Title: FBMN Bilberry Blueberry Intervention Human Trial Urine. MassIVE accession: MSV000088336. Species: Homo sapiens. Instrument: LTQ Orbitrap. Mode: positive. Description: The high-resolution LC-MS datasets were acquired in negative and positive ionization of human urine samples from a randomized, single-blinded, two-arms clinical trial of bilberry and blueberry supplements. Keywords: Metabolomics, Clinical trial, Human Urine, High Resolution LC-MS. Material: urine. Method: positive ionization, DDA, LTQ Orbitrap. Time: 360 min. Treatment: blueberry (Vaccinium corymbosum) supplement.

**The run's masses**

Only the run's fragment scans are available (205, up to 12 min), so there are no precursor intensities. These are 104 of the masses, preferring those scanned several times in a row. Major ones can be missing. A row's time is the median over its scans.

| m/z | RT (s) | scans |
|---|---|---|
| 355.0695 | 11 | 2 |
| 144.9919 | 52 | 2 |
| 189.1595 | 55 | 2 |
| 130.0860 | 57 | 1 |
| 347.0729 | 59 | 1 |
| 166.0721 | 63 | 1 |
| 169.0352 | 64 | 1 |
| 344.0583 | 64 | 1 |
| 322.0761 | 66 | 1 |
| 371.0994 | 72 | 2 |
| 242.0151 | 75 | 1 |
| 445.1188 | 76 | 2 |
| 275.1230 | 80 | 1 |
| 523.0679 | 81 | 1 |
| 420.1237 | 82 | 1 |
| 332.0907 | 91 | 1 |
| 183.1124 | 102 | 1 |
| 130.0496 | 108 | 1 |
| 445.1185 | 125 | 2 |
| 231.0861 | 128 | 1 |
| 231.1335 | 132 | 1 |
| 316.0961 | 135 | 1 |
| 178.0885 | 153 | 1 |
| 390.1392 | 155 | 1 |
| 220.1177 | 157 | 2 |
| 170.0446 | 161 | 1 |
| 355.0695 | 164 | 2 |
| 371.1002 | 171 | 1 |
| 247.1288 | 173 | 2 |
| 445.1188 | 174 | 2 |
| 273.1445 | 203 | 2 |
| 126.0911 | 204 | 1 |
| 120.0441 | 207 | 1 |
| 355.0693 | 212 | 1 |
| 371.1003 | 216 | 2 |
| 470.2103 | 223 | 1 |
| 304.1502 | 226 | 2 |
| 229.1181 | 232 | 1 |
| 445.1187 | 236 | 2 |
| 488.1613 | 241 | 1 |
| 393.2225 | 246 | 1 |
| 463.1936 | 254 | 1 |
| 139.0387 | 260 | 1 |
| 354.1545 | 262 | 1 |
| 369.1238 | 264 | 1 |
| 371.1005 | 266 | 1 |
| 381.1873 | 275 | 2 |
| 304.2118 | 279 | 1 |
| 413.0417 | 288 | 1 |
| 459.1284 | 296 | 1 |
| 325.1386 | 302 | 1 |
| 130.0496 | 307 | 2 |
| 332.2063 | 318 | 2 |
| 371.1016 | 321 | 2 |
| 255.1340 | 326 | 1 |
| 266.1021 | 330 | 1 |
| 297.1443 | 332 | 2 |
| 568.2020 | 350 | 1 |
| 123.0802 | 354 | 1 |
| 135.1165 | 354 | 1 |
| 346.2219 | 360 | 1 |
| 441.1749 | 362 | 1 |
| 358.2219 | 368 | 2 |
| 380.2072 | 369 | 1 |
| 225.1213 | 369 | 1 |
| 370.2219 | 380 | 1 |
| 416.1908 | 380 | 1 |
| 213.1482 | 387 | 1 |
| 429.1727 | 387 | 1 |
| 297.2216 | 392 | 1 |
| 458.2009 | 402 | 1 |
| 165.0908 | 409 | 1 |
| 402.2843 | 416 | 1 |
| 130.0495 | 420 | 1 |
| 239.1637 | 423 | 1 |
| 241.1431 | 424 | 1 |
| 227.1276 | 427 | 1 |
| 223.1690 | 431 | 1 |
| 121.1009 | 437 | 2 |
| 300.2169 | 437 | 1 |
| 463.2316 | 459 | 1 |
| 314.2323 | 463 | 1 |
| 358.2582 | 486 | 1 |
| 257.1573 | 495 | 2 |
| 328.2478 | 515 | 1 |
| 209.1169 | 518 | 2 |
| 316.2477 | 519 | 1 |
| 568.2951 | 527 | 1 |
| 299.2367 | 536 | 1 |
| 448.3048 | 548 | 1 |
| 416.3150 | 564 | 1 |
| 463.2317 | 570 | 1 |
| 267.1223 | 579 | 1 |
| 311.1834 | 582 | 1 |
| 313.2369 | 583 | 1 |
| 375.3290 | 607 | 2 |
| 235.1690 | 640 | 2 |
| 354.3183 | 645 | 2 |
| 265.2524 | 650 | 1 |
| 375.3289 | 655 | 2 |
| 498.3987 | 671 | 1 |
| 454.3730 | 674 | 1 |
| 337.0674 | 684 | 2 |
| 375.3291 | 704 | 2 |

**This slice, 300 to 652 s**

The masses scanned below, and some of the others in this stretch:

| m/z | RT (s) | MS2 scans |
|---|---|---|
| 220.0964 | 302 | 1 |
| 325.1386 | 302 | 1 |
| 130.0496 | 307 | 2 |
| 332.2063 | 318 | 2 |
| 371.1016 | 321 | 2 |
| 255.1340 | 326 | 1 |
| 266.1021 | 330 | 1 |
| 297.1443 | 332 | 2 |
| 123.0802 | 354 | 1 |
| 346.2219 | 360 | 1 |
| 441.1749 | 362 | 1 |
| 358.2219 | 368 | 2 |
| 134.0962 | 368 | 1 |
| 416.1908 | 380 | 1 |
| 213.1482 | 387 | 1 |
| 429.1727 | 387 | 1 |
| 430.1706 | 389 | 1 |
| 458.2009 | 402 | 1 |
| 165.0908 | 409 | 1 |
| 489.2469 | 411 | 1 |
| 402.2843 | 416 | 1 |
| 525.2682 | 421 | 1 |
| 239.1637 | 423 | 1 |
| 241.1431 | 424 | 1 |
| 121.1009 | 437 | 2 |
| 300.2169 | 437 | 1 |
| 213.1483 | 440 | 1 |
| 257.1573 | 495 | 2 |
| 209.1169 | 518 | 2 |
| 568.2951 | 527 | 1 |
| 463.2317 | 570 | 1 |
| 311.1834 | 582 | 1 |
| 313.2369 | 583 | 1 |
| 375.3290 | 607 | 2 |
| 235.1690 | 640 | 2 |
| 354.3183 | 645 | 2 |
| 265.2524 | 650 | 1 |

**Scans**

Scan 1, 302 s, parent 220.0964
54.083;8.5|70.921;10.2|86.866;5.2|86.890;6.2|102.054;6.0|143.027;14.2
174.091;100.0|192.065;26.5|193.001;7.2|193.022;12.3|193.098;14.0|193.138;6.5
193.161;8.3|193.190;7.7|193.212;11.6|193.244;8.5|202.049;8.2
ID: Composition C12H14NO3+; not identified further.
Peak formulas, by exact mass:
  102.054 C4H8NO2+
  174.091 C11H12NO+
  192.065 C10H10NO3+

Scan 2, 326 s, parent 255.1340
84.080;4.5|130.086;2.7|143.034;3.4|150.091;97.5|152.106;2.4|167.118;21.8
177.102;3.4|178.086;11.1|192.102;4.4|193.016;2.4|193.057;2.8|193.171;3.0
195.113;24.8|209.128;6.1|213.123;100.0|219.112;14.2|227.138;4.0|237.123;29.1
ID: Composition C12H19N2O4+; not identified further. Likely class: Carboxylic acids and derivatives.
Peak formulas, by exact mass:
  84.080 C5H10N+
  150.091 C9H12NO+
  167.118 C9H15N2O+
  178.086 C10H12NO2+
  192.102 C11H14NO2+
  195.113 C10H15N2O2+
  209.128 C11H17N2O2+
  213.123 C10H17N2O3+
  219.112 C12H15N2O2+
  227.138 C11H19N2O3+
  237.123 C12H17N2O3+

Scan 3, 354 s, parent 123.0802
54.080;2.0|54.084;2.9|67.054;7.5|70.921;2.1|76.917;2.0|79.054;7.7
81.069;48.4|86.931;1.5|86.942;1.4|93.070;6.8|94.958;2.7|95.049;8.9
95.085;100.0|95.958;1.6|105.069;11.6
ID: Composition C8H11O+; not identified further.
Peak formulas, by exact mass:
  67.054 C5H7+
  79.054 C6H7+
  81.069 C6H9+
  93.070 C7H9+
  95.049 C6H7O+
  95.085 C7H11+
  105.069 C8H9+

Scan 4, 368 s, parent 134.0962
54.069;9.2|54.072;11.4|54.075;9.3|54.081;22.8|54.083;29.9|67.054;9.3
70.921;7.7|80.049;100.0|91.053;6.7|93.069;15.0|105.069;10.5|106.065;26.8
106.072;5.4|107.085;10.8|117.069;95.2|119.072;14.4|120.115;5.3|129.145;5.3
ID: Composition C9H12N+; not identified further.
Peak formulas, by exact mass:
  67.054 C5H7+
  80.049 C5H6N+
  91.053 C7H7+
  93.069 C7H9+
  105.069 C8H9+
  106.065 C7H8N+
  107.085 C8H11+
  117.069 C9H9+

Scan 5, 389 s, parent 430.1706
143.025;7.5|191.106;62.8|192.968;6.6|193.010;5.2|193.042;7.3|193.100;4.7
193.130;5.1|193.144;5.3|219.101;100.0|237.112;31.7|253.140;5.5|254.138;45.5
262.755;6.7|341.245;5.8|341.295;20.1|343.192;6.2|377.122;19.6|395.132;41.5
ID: Composition C19H28NO10+; not identified further.
Peak formulas, by exact mass:
  191.106 C12H15O2+
  193.100 C15H13+
  193.144 C9H21O4+
  219.101 C13H15O3+
  237.112 C13H17O4+
  254.138 C13H20NO4+
  377.122 C19H21O8+
  395.132 C19H23O9+

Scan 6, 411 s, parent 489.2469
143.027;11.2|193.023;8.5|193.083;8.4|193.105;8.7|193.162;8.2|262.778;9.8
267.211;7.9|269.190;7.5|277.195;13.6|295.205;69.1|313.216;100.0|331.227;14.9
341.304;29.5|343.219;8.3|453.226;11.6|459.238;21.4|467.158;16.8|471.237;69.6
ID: Composition C27H37O8+; not identified further.
Peak formulas, by exact mass:
  267.211 C20H27+
  269.190 C19H25O+
  277.195 C21H25+
  295.205 C21H27O+
  313.216 C21H29O2+
  331.227 C21H31O3+
  453.226 C27H33O6+
  459.238 C26H35O7+
  471.237 C27H35O7+

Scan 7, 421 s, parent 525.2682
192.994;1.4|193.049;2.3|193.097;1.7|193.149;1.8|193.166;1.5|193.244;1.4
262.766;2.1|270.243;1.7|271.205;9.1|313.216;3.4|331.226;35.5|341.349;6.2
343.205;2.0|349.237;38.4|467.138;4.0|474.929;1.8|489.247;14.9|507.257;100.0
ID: Ion formula probably C27H41O10+.
Peak formulas, by exact mass:
  271.205 C19H27O+
  331.226 C21H31O3+
  349.237 C21H33O4+
  489.247 C27H37O8+
  507.257 C27H39O9+

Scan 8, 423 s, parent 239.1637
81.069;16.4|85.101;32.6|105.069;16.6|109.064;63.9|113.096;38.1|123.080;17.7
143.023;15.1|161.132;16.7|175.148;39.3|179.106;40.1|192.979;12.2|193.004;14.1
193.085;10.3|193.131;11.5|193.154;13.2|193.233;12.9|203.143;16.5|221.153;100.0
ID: Composition C14H23O3+; not identified further.
Peak formulas, by exact mass:
  81.069 C6H9+
  85.101 C6H13+
  105.069 C8H9+
  109.064 C7H9O+
  113.096 C7H13O+
  123.080 C8H11O+
  161.132 C12H17+
  175.148 C13H19+
  179.106 C11H15O2+
  203.143 C14H19O+
  221.153 C14H21O2+

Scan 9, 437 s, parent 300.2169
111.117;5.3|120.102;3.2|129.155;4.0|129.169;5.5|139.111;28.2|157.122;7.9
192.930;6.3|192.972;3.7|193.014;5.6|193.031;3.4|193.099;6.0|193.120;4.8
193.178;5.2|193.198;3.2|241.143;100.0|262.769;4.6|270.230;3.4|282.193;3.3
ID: Composition C16H30NO4+; not identified further.
Peak formulas, by exact mass:
  111.117 C8H15+
  139.111 C9H15O+
  157.122 C9H17O2+
  241.143 C13H21O4+

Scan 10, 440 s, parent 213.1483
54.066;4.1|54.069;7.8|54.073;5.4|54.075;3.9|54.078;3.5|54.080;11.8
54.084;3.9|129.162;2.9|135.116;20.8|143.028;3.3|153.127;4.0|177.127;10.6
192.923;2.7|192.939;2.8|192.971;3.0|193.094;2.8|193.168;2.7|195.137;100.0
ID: Ion C12H21O3+, likely [M+H]+ of C12H20O3; structure open.
Peak formulas, by exact mass:
  135.116 C10H15+
  177.127 C12H17O+
  195.137 C12H19O2+
Candidates for C12H20O3 [M+H]+, with the chance of each:
  Dihydrojasmonic Acid, CCCCCC1C(=O)CCC1CC(=O)O (0.07)
  CC1(C)C2CCC1(C)C(O)(CC(=O)O)C2 (0.04)
  something else (0.89)

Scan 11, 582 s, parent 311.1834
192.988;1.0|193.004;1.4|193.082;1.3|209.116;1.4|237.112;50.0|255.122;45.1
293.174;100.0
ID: Ion C17H27O5+, likely [M+H]+ of C17H26O5; structure open.
Peak formulas, by exact mass:
  237.112 C13H17O4+
  255.122 C13H19O5+
  293.174 C17H25O4+

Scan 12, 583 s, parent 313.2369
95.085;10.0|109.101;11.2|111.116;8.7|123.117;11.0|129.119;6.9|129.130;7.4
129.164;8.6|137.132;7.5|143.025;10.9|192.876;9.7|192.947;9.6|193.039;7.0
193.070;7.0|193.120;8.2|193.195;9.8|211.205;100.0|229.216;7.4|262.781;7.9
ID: Composition C18H33O4+; not identified further.
Peak formulas, by exact mass:
  95.085 C7H11+
  109.101 C8H13+
  111.116 C8H15+
  123.117 C9H15+
  129.164 C9H21+
  137.132 C10H17+
  193.195 C14H25+
  211.205 C14H27O+
  229.216 C14H29O2+

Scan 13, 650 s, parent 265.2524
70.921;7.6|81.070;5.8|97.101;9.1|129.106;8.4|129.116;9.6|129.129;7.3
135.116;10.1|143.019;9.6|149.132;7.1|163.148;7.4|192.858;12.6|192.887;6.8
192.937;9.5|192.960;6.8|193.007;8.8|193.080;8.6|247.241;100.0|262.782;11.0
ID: Composition C18H33O+; not identified further.
Peak formulas, by exact mass:
  81.070 C6H9+
  97.101 C7H13+
  135.116 C10H15+
  149.132 C11H17+
  163.148 C12H19+
  247.241 C18H31+

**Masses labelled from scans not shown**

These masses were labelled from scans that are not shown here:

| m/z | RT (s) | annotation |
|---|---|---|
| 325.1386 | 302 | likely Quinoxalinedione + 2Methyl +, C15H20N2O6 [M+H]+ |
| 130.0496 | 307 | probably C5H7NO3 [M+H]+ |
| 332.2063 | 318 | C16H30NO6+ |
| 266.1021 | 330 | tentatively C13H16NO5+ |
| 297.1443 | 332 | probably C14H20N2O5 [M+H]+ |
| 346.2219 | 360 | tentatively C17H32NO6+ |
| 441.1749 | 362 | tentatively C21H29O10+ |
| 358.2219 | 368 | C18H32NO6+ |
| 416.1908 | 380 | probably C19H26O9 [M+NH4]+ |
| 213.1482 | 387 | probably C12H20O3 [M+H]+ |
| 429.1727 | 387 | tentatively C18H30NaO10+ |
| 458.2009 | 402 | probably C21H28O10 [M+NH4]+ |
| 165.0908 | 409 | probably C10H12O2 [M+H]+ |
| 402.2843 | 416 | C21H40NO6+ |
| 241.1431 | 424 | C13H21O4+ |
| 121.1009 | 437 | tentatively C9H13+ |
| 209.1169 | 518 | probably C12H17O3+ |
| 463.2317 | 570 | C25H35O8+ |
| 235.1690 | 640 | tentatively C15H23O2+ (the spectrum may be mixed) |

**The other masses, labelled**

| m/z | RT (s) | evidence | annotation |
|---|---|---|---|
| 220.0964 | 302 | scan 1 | C12H14NO3+ |
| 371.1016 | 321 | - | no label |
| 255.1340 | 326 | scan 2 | C12H19N2O4+ |
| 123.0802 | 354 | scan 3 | C8H11O+ |
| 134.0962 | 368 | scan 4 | C9H12N+ |
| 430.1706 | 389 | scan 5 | C19H28NO10+ |
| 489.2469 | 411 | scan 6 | C27H37O8+ |
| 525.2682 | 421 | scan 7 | tentatively C27H41O10+ |
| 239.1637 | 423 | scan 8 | C14H23O3+ |
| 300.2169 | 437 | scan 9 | C16H30NO4+ |
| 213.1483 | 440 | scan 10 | probably C12H20O3 [M+H]+ |
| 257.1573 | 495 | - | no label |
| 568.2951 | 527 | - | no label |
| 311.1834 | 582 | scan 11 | probably C17H26O5 [M+H]+ |
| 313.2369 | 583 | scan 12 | C18H33O4+ |
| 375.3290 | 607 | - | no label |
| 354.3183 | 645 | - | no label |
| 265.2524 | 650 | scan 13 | C18H33O+ |